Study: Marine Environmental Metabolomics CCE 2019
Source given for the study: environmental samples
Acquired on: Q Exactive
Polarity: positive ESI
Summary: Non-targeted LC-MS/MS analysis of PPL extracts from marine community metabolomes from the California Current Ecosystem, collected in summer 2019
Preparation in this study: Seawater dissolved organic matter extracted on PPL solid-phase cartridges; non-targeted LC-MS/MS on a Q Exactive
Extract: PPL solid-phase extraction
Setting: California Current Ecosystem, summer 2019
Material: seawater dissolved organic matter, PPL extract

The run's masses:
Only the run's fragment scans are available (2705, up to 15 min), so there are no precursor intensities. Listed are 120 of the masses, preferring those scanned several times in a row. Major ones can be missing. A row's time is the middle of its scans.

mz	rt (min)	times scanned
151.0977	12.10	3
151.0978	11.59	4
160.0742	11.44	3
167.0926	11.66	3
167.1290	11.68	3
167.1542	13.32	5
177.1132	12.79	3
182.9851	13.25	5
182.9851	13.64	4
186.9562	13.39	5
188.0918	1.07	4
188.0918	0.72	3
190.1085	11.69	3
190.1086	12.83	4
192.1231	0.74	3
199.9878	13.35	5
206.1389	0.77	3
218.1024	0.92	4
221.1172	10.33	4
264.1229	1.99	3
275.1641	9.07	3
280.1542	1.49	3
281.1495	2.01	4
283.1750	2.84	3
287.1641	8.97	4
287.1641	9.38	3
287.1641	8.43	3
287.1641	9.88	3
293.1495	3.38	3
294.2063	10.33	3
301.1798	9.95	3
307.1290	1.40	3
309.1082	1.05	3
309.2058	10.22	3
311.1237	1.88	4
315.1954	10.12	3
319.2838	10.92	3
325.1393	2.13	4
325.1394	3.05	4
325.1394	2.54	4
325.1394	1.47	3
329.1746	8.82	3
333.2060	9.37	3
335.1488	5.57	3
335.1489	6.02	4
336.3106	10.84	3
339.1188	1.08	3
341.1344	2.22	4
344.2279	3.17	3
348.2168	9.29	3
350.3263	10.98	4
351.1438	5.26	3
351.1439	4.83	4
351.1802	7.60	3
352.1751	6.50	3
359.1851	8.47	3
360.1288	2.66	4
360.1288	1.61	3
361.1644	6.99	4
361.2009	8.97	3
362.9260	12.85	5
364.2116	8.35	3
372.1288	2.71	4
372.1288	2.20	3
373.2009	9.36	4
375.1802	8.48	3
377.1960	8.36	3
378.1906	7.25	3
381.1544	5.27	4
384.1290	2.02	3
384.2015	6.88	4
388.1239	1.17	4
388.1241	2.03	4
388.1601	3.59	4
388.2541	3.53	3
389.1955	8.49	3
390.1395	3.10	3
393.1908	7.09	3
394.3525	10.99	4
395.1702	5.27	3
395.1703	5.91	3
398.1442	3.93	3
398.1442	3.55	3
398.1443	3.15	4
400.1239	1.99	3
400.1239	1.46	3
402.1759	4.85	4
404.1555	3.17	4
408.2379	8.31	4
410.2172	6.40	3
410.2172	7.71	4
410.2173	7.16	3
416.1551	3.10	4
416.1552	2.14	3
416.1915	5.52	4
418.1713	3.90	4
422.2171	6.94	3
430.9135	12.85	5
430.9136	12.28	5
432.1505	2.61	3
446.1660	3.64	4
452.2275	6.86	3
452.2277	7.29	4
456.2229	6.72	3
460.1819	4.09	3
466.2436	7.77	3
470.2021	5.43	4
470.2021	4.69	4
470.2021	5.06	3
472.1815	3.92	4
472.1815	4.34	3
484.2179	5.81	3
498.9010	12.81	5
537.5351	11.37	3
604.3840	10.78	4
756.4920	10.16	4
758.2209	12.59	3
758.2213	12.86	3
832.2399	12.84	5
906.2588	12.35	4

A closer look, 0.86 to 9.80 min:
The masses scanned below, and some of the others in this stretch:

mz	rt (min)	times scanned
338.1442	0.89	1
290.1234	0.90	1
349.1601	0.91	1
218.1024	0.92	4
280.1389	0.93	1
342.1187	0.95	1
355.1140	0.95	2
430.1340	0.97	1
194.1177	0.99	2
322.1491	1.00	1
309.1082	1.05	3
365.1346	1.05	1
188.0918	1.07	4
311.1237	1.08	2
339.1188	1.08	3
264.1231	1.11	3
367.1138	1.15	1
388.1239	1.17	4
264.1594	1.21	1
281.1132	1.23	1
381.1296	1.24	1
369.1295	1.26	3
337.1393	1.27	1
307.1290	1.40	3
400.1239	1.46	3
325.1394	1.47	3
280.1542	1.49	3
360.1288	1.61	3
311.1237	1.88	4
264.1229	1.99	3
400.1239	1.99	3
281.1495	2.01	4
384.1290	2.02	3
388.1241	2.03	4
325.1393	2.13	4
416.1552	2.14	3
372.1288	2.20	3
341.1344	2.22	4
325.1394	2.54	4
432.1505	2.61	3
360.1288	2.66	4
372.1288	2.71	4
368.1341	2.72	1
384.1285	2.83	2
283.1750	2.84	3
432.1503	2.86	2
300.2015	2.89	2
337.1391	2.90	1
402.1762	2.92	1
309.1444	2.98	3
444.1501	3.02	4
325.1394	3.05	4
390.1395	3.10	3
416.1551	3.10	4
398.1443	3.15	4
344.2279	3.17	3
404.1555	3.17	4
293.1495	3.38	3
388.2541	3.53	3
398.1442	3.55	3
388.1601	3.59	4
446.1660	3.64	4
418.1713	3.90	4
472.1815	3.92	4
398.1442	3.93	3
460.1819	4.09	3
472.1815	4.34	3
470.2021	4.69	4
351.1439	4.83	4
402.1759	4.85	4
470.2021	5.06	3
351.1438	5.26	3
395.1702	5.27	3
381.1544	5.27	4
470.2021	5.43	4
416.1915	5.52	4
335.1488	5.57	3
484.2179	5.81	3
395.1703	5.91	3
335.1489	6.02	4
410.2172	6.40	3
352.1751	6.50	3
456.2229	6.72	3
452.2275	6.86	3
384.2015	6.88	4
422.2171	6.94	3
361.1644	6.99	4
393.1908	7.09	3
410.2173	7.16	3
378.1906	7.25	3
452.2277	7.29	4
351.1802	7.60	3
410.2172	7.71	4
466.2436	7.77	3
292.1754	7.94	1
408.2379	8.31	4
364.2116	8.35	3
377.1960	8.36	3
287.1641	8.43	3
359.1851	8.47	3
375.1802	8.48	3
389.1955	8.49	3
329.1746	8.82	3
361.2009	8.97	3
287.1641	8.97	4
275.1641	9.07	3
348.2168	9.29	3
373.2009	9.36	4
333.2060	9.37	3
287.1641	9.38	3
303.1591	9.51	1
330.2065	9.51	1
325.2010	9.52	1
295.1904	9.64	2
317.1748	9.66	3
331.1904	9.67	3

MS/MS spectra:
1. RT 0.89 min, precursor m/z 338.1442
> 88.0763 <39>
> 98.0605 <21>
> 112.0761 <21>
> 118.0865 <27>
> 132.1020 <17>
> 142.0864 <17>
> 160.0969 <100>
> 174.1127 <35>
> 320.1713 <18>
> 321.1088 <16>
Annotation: Ion formula probably C13H24NO9+.
Fragment ions: 174.1127 C8H16NO3+; 160.0969 C7H14NO3+; 142.0864 C7H12NO2+; 132.1020 C6H14NO2+; 118.0865 C5H12NO2+; 112.0761 C6H10NO+; 98.0605 C5H8NO+; 88.0763 C4H10NO+

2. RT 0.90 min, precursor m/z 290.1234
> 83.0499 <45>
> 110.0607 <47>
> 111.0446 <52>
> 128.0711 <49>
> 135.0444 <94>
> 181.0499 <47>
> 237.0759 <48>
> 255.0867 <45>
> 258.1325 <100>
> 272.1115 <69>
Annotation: Ion formula probably C12H20NO7+.
Fragment ions: 255.0867 C12H15O6+ (loss of H2O + NH3); 237.0759 C12H13O5+ (loss of 2 H2O + NH3); 181.0499 C9H9O4+; 135.0444 C8H7O2+; 128.0711 C6H10NO2+; 111.0446 C6H7O2+; 110.0607 C6H8NO+; 83.0499 C5H7O+

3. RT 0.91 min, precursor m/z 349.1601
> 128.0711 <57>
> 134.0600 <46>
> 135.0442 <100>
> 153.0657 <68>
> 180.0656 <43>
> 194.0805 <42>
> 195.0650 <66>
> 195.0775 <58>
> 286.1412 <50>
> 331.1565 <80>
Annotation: Ion formula probably C14H25N2O8+.
Fragment ions: 180.0656 C9H10NO3+; 153.0657 C7H9N2O2+; 135.0442 C8H7O2+; 134.0600 C8H8NO+; 128.0711 C6H10NO2+

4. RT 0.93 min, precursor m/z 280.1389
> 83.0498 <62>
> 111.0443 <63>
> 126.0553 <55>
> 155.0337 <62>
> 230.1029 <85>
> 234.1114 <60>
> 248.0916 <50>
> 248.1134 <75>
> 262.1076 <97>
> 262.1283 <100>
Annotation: Ion formula probably C11H22NO7+.
Chance of each structure for C11H21NO7 [M+H]+: 0.12 COC1OC(C)C(NC(=O)C(O)CCO)C(O)C1O; 0.06 COC1C(O)OC(C)C(NC(=O)C(O)CCO)C1O; 0.05 CC(C)(C)OC(=O)NC1C(O)OC(CO)C(O)C1O; 0.77 none of these
Fragment ions: 248.1134 C10H18NO6+ (loss of CH4O); 230.1029 C10H16NO5+; 126.0553 C6H8NO2+; 111.0443 C6H7O2+; 83.0498 C5H7O+

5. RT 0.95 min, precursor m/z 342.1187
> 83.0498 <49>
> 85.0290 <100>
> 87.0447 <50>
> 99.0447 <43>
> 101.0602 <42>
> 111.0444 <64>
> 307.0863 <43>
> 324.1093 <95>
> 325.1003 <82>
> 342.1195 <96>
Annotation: Ion C15H20NO8+, likely [M+H]+ of C15H19NO8; structure open.
Fragment ions: 342.1195 precursor; 324.1093 C15H18NO7+ (loss of H2O); 111.0444 C6H7O2+; 101.0602 C5H9O2+; 99.0447 C5H7O2+; 87.0447 C4H7O2+; 85.0290 C4H5O2+; 83.0498 C5H7O+

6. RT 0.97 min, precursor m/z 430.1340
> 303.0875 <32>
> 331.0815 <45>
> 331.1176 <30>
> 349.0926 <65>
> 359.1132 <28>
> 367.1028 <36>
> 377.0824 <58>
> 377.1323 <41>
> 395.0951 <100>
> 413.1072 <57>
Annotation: Ion formula C18H24NO11+; adduct and structure open.
Fragment ions: 377.1323 C15H23NO10+•; 367.1028 C17H19O9+ (loss of CH5NO2); 349.0926 C17H17O8+; 331.0815 C17H15O7+; 303.0875 C16H15O6+

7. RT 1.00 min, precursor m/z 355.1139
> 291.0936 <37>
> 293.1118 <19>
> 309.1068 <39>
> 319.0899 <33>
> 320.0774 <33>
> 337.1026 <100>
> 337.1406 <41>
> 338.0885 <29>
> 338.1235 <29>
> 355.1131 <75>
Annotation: Ion C15H19N2O8+, likely [M+H]+ of C15H18N2O8; structure open.

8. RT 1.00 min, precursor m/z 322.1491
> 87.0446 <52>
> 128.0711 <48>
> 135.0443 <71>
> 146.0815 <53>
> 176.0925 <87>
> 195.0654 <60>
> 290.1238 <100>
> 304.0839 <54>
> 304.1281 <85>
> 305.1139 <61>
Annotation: Ion C13H24NO8+, likely [M+H]+ of C13H23NO8; structure open.
Fragment ions: 290.1238 C12H20NO7+ (loss of CH4O); 195.0654 C10H11O4+; 176.0925 C7H14NO4+; 146.0815 C6H12NO3+; 135.0443 C8H7O2+; 128.0711 C6H10NO2+; 87.0446 C4H7O2+

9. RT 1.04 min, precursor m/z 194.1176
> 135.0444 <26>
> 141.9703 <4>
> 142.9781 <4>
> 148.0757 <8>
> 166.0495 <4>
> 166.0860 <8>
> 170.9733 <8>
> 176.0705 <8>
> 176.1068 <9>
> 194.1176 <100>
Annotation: Ion C11H16NO2+, likely [M+H]+ of C11H15NO2; structure open.
Fragment ions: 194.1176 precursor; 176.1068 C11H14NO+ (loss of H2O); 166.0860 C9H12NO2+ (loss of C2H4); 148.0757 C9H10NO+ (loss of C2H6O); 135.0444 C8H7O2+ (loss of C3H9N)

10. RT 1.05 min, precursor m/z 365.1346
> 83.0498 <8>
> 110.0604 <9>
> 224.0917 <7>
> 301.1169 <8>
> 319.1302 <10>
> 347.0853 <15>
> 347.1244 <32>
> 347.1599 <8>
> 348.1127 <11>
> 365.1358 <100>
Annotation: Ion formula probably C17H21N2O7+.
Fragment ions: 365.1358 precursor; 347.1244 C17H19N2O6+ (loss of H2O); 319.1302 C16H19N2O5+ (loss of CH2O2); 301.1169 C13H19NO7+•; 224.0917 C11H14NO4+; 110.0604 C6H8NO+; 83.0498 C5H7O+

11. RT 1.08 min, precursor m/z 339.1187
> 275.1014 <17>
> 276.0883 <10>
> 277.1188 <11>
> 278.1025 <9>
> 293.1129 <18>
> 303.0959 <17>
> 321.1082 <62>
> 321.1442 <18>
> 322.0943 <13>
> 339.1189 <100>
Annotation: Ion C15H19N2O7+, likely [M+H]+ of C15H18N2O7; structure open.
Fragment ions: 339.1189 precursor; 322.0943 C15H16NO7+ (loss of NH3); 321.1082 C15H17N2O6+ (loss of H2O); 278.1025 C14H16NO5+ (loss of CH3NO2); 277.1188 C14H17N2O4+ (loss of CH2O3); 276.0883 C14H14NO5+ (loss of CH5NO2); 275.1014 C11H17NO7+•

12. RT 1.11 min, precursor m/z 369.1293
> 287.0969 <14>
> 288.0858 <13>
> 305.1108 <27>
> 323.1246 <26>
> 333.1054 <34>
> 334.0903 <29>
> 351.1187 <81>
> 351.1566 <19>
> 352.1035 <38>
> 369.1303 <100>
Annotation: Ion formula C16H21N2O8+; adduct and structure open. This scan alone may not settle the call.
Fragment ions: 369.1303 precursor; 352.1035 C16H18NO8+ (loss of NH3); 351.1187 C16H19N2O7+ (loss of H2O); 323.1246 C15H19N2O6+ (loss of CH2O2); 305.1108 C12H19NO8+•; 288.0858 C12H16O8+•

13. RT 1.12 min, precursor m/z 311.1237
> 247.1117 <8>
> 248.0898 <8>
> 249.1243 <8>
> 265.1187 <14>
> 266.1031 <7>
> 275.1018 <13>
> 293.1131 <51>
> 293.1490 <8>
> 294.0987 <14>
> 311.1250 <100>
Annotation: Ion C14H19N2O6+, likely [M+H]+ of C14H18N2O6; structure open.

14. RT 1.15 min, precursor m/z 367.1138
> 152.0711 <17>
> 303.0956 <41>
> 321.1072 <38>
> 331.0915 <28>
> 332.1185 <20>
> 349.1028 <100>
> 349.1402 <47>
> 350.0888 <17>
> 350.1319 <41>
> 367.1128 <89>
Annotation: Ion formula C16H19N2O8+; adduct and structure open.

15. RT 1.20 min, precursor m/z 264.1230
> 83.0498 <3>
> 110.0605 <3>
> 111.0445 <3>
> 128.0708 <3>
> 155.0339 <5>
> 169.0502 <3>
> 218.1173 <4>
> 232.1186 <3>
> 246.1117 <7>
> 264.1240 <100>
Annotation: Ion formula C14H18NO4+; adduct and structure open.
Chance of each structure for C14H17NO4 [M+H]+: 0.32 OCc1ccc(CNCCc2ccc(O)c(O)c2)o1; 0.03 2-(3-phenylprop-2-enylamino)pentanedioic acid, O=C(O)CCC(NCC=Cc1ccccc1)C(=O)O; 0.65 none of these
Fragment ions: 264.1240 precursor; 169.0502 C8H9O4+ (loss of C6H9N); 155.0339 C7H7O4+; 128.0708 C6H10NO2+; 111.0445 C6H7O2+; 110.0605 C6H8NO+; 83.0498 C5H7O+

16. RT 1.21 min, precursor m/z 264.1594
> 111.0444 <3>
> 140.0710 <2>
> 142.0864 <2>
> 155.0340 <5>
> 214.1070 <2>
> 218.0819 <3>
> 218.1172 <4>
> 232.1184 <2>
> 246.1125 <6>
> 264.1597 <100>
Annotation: Ion formula C15H22NO3+; adduct and structure open.
Fragment ions: 264.1597 precursor; 142.0864 C7H12NO2+; 140.0710 C7H10NO2+; 111.0444 C6H7O2+

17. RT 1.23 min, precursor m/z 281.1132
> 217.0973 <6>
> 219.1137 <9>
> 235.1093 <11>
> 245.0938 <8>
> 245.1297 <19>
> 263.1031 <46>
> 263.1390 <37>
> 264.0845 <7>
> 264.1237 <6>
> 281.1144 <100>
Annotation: Ion formula C13H17N2O5+; adduct and structure open. This scan alone may not settle the call.
Fragment ions: 281.1144 precursor; 263.1031 C13H15N2O4+ (loss of H2O); 245.0938 C13H13N2O3+ (loss of 2 H2O); 235.1093 C12H15N2O3+ (loss of CH2O2); 219.1137 C12H15N2O2+ (loss of CH2O3); 217.0973 C12H13N2O2+ (loss of CH2O2 + H2O)

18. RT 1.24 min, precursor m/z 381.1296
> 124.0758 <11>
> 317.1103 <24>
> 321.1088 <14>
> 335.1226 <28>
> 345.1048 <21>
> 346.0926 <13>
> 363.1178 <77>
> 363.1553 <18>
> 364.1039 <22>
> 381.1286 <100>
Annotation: Ion formula probably C17H21N2O8+. This scan alone may not settle the call.

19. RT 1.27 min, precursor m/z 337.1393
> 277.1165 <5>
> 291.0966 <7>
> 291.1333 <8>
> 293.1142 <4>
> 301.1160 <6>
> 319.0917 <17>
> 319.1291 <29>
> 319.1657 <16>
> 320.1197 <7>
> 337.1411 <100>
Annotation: Ion formula probably C16H21N2O6+.
Fragment ions: 337.1411 precursor; 319.1291 C16H19N2O5+ (loss of H2O); 293.1142 C14H17N2O5+ (loss of C2H4O)

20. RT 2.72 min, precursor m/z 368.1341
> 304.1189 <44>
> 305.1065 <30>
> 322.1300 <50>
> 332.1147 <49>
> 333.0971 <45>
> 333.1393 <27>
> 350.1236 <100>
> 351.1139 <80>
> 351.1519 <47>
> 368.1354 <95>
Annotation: Ion formula C17H22NO8+; adduct and structure open.
Fragment ions: 368.1354 precursor; 350.1236 C17H20NO7+ (loss of H2O); 333.0971 C17H17O7+ (loss of H2O + NH3); 332.1147 C17H18NO6+ (loss of 2 H2O); 322.1300 C16H20NO6+ (loss of CH2O2); 304.1189 C16H18NO5+ (loss of CH2O2 + H2O)

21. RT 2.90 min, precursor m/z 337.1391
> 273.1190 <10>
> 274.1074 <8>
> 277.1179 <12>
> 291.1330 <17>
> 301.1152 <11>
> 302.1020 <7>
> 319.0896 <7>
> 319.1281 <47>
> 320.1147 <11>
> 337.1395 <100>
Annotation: Ion formula probably C16H21N2O6+.

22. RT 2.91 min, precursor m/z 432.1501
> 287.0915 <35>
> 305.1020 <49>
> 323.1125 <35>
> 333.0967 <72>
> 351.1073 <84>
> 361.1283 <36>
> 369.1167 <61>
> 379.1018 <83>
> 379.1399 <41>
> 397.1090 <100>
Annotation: Ion C18H26NO11+, likely [M+NH4]+ of C18H22O11; structure open.

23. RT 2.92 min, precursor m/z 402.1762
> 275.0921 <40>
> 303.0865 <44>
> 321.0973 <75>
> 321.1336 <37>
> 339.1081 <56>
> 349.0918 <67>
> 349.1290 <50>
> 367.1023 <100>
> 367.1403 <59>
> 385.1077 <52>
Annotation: Ion C18H28NO9+, likely [M+NH4]+ of C18H24O9; structure open.
Fragment ions: 367.1403 C18H23O8+ (loss of H2O + NH3); 349.1290 C18H21O7+ (loss of 2 H2O + NH3); 339.1081 C16H19O8+; 321.1336 C17H21O6+; 321.0973 C16H17O7+; 303.0865 C16H15O6+; 275.0921 C15H15O5+

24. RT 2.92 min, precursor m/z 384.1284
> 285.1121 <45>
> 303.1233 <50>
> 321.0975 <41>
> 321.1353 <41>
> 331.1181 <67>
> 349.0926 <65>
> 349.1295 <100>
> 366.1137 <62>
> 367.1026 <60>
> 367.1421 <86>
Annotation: Ion formula probably C17H22NO9+.

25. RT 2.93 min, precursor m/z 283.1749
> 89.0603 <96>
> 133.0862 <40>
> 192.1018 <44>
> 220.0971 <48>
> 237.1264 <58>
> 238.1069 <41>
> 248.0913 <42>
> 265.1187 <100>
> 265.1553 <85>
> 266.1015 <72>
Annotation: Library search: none. No formula scored well. Small ions: 133.0862 C6H13O3+, 89.0603 C4H9O2+. Commonly read as 133.0862 (polyethylene glycol unit), 89.0603 (polyethylene glycol unit), though other structures fit.

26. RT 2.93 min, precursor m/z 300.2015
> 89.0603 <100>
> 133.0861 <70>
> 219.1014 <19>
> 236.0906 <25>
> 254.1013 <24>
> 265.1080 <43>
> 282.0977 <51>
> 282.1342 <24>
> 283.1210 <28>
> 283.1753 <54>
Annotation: Ion formula probably C12H30NO7+. This ion alone may not settle the call. Much of the strong signal is not assigned to this ion.

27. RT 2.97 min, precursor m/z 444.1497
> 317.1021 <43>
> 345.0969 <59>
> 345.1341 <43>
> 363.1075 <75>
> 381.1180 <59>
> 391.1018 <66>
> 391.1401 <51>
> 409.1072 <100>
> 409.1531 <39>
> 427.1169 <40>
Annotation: Ion C19H26NO11+, likely [M+NH4]+ of C19H22O11; structure open.
Fragment ions: 381.1180 C18H21O9+ (loss of CH5NO2); 363.1075 C18H19O8+; 345.0969 C18H17O7+; 317.1021 C17H17O6+

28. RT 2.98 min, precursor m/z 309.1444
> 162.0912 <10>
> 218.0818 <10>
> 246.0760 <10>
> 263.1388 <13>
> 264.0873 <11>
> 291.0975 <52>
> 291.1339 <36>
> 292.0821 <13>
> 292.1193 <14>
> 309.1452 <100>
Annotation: Ion formula C15H21N2O5+; adduct and structure open.
Fragment ions: 309.1452 precursor; 292.1193 C15H18NO5+ (loss of NH3); 291.1339 C15H19N2O4+ (loss of H2O); 264.0873 C13H14NO5+ (loss of C2H7N); 246.0760 C13H12NO4+; 218.0818 C12H12NO3+ (loss of C3H9NO2); 162.0912 C10H12NO+

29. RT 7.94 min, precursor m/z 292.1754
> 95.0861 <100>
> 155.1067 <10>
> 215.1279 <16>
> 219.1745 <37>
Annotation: Ion C13H26NO6+, likely [M+NH4]+ of C13H22O6; structure open. Class: Carboxylic acids and derivatives.
Fragment ions: 215.1279 C11H19O4+ (loss of C2H7NO2); 155.1067 C9H15O2+; 95.0861 C7H11+

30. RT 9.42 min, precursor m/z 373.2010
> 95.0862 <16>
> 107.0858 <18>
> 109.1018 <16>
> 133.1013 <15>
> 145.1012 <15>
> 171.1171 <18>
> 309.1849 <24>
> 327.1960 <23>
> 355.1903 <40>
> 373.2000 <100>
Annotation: Ion formula C22H29O5+; adduct and structure open.
Fragment ions: 373.2000 precursor; 327.1960 C21H27O3+ (loss of CH2O2); 309.1849 C21H25O2+ (loss of CH2O2 + H2O); 171.1171 C13H15+; 133.1013 C10H13+; 109.1018 C8H13+; 107.0858 C8H11+; 95.0862 C7H11+

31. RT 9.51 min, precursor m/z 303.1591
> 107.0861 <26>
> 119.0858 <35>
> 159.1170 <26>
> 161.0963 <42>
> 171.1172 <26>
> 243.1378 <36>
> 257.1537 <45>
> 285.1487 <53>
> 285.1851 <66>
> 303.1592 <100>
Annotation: Ion formula C18H23O4+; adduct and structure open.
Fragment ions: 303.1592 precursor; 285.1487 C18H21O3+ (loss of H2O); 257.1537 C17H21O2+ (loss of CH2O2); 243.1378 C16H19O2+ (loss of C2H4O2); 171.1172 C13H15+; 161.0963 C11H13O+; 159.1170 C12H15+; 119.0858 C9H11+; 107.0861 C8H11+

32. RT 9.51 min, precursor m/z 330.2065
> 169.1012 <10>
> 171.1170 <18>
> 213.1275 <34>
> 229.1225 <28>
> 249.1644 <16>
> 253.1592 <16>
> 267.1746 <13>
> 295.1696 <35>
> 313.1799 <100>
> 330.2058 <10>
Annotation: Ion C20H28NO3+, likely [M+NH4]+ of C20H24O3; structure open.
Fragment ions: 330.2058 precursor; 313.1799 C20H25O3+ (loss of NH3); 295.1696 C20H23O2+ (loss of H2O + NH3); 267.1746 C19H23O+ (loss of CH5NO2); 253.1592 C18H21O+ (loss of C2H7NO2); 249.1644 C19H21+; 229.1225 C15H17O2+; 213.1275 C15H17O+; 171.1170 C13H15+; 169.1012 C13H13+

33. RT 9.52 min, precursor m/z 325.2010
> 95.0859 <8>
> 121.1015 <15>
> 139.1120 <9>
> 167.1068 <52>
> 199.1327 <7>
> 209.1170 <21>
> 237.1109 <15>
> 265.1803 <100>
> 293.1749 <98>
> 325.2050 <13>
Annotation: Ion C18H29O5+, likely [M+H]+ of C18H28O5; structure open.
Fragment ions: 325.2050 precursor; 293.1749 C17H25O4+ (loss of CH4O); 265.1803 C16H25O3+ (loss of C2H4O2); 209.1170 C12H17O3+; 199.1327 C11H19O3+; 167.1068 C10H15O2+; 139.1120 C9H15O+; 121.1015 C9H13+; 95.0859 C7H11+

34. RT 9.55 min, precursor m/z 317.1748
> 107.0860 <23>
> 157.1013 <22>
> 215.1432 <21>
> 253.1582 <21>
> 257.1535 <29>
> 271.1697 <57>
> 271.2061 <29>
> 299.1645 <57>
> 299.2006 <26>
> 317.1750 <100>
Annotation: Ion C19H25O4+, likely [M+H]+ of C19H24O4; structure open.
Fragment ions: 317.1750 precursor; 299.1645 C19H23O3+ (loss of H2O); 271.1697 C18H23O2+ (loss of CH2O2); 257.1535 C17H21O2+ (loss of C2H4O2); 215.1432 C15H19O+; 157.1013 C12H13+; 107.0860 C8H11+

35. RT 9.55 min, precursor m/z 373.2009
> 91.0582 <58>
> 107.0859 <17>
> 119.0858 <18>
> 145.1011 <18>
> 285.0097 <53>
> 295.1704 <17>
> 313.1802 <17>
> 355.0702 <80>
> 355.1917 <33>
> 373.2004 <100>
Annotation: Ion formula C22H29O5+; adduct and structure open.
Fragment ions: 373.2004 precursor; 355.1917 C22H27O4+ (loss of H2O); 313.1802 C20H25O3+ (loss of C2H4O2); 295.1704 C20H23O2+ (loss of C2H6O3); 119.0858 C9H11+; 107.0859 C8H11+

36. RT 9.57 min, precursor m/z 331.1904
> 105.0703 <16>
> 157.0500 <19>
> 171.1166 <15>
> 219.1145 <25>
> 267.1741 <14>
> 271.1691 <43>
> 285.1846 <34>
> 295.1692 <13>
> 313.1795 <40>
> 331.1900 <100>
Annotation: Ion formula C20H27O4+; adduct and structure open.
Fragment ions: 331.1900 precursor; 171.1166 C13H15+; 157.0500 C7H9O4+; 105.0703 C8H9+

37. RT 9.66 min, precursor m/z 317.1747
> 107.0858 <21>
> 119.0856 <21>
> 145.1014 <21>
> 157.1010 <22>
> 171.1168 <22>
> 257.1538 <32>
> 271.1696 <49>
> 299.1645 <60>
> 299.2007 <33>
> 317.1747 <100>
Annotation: Ion C19H25O4+, likely [M+H]+ of C19H24O4; structure open.
Fragment ions: 317.1747 precursor; 299.1645 C19H23O3+ (loss of H2O); 271.1696 C18H23O2+ (loss of CH2O2); 257.1538 C17H21O2+ (loss of C2H4O2); 171.1168 C13H15+; 157.1010 C12H13+; 119.0856 C9H11+; 107.0858 C8H11+

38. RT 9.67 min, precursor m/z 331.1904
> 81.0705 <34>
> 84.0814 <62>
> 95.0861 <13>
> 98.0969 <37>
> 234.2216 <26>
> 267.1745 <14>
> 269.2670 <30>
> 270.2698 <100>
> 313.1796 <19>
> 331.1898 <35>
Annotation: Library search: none. No formula scored well. Neutral losses: CH2O2 + H2O to 267.1745. Small ions: 98.0969 C6H12N+, 95.0861 C7H11+, 84.0814 C5H10N+, 81.0705 C6H9+. Commonly read as 84.0814 (lysine or pipecolate immonium), though other structures fit.

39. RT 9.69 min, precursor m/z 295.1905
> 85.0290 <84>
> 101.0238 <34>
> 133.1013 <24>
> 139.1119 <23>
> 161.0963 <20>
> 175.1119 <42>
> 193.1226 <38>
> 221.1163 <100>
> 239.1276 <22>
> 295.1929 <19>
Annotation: Ion C17H27O4+, likely [M+H]+ of C17H26O4; structure open.
Fragment ions: 295.1929 precursor; 239.1276 C13H19O4+ (loss of C4H8); 193.1226 C12H17O2+; 175.1119 C12H15O+; 161.0963 C11H13O+; 139.1119 C9H15O+; 133.1013 C10H13+; 101.0238 C4H5O3+; 85.0290 C4H5O2+

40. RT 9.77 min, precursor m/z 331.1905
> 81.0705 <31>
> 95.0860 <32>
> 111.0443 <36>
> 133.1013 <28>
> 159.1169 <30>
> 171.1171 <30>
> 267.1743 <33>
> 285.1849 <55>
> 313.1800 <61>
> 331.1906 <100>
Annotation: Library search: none. No formula scored well. Neutral losses: H2O to 313.1800, CH2O2 to 285.1849, CH2O2 + H2O to 267.1743. Small ions: 171.1171 C13H15+, 159.1169 C12H15+, 133.1013 C10H13+, 111.0443 C6H7O2+, 95.0860 C7H11+, 81.0705 C6H9+.

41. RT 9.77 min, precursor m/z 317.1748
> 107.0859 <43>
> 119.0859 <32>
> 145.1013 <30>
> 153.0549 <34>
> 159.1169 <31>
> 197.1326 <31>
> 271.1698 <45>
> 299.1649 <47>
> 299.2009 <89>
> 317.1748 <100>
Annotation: Ion C19H25O4+, likely [M+H]+ of C19H24O4; structure open.
Fragment ions: 317.1748 precursor; 299.1649 C19H23O3+ (loss of H2O); 271.1698 C18H23O2+ (loss of CH2O2); 197.1326 C15H17+; 159.1169 C12H15+; 153.0549 C8H9O3+; 119.0859 C9H11+; 107.0859 C8H11+

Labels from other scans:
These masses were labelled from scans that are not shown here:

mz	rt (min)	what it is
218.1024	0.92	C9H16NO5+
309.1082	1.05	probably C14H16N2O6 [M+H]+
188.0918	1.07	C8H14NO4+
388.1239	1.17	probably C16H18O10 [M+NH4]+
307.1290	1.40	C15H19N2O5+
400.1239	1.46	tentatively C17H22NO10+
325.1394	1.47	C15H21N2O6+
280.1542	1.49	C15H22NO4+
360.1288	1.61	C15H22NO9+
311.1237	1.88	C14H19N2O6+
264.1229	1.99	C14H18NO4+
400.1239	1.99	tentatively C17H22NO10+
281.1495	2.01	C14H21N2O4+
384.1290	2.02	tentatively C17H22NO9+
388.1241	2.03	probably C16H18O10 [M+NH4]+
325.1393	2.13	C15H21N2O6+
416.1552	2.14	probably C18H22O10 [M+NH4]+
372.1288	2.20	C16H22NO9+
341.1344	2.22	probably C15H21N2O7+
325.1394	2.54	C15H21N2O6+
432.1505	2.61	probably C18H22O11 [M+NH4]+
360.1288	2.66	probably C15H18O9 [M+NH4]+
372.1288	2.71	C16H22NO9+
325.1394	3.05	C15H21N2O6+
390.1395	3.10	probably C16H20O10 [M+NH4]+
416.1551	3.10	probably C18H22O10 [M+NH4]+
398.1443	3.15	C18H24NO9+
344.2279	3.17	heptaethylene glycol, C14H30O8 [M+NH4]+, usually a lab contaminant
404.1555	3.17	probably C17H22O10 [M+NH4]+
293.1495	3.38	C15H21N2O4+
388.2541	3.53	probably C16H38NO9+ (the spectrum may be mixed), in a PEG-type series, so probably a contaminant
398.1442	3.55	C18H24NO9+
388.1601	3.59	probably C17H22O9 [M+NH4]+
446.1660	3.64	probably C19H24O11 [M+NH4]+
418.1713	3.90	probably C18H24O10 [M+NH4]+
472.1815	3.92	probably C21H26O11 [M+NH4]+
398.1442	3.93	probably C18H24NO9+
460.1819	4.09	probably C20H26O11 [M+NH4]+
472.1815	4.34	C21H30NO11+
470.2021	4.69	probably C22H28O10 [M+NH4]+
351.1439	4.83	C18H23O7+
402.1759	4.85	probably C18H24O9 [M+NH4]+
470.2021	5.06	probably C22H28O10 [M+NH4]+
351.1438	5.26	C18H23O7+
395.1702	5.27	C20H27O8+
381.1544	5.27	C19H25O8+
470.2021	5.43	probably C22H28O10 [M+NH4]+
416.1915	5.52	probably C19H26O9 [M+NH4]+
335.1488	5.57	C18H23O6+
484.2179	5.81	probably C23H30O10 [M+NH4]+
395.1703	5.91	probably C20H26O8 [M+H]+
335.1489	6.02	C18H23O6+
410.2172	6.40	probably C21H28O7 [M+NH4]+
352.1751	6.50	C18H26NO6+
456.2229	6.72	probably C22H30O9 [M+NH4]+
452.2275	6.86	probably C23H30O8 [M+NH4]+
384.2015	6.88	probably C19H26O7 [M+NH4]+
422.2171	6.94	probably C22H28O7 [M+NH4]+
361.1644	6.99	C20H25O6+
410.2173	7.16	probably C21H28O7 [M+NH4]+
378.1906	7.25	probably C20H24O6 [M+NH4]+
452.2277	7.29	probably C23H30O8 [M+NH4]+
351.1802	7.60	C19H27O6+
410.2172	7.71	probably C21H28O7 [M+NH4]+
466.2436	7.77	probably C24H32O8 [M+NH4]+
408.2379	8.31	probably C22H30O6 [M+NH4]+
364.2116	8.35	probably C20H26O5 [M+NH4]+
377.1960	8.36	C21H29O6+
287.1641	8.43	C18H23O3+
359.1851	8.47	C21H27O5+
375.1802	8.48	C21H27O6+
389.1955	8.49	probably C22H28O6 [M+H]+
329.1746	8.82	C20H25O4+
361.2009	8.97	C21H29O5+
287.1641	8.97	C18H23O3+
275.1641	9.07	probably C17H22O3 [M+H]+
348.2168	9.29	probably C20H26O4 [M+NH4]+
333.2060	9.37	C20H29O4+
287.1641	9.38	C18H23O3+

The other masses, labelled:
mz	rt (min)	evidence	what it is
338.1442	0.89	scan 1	tentatively C13H24NO9+
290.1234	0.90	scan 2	tentatively C12H20NO7+
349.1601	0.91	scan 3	tentatively C14H25N2O8+
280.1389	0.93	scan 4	tentatively C11H22NO7+
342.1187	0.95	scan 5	probably C15H19NO8 [M+H]+
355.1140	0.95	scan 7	probably C15H18N2O8 [M+H]+
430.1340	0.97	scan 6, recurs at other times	C18H24NO11+ (perhaps background, or a peak's tail)
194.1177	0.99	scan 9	probably C11H15NO2 [M+H]+
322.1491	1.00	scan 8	probably C13H23NO8 [M+H]+
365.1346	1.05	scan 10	tentatively C17H21N2O7+
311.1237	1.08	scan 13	probably C14H18N2O6 [M+H]+
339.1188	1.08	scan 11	probably C15H18N2O7 [M+H]+
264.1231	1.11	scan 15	C14H18NO4+
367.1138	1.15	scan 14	probably C16H19N2O8+
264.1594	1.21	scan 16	C15H22NO3+
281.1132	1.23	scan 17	probably C13H17N2O5+
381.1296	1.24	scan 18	tentatively C17H21N2O8+
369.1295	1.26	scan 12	probably C16H21N2O8+
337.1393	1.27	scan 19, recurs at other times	tentatively C16H21N2O6+ (perhaps background, or a peak's tail)
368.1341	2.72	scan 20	C17H22NO8+
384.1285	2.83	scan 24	tentatively C17H22NO9+
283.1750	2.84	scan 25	no label
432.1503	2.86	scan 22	probably C18H22O11 [M+NH4]+
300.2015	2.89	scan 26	tentatively C12H30NO7+ (the spectrum may be mixed), in a PEG-type series, so probably a contaminant
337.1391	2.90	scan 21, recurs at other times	tentatively C16H21N2O6+ (perhaps background, or a peak's tail)
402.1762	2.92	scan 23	probably C18H24O9 [M+NH4]+
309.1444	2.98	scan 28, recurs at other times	C15H21N2O5+ (perhaps background, or a peak's tail)
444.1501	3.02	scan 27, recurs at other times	probably C19H22O11 [M+NH4]+ (perhaps background, or a peak's tail)
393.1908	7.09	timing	probably [M+H]+ of the molecule that gives 410.2173 (C21H28O7)
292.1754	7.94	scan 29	probably C13H22O6 [M+NH4]+
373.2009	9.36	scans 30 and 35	C22H29O5+
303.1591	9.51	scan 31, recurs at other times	C18H23O4+ (perhaps background, or a peak's tail)
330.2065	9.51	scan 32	probably C20H24O3 [M+NH4]+
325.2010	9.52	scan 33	probably C18H28O5 [M+H]+
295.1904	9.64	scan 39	probably C17H26O4 [M+H]+
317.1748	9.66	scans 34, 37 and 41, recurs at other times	probably C19H24O4 [M+H]+ (perhaps background, or a peak's tail)
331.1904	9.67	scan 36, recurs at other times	C20H27O4+ (perhaps background, or a peak's tail)

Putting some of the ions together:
- At 7.16 min, 2 masses probably come from one molecule, C21H28O7: 410.2173 [M+NH4]+ and 393.1908 [M+H]+.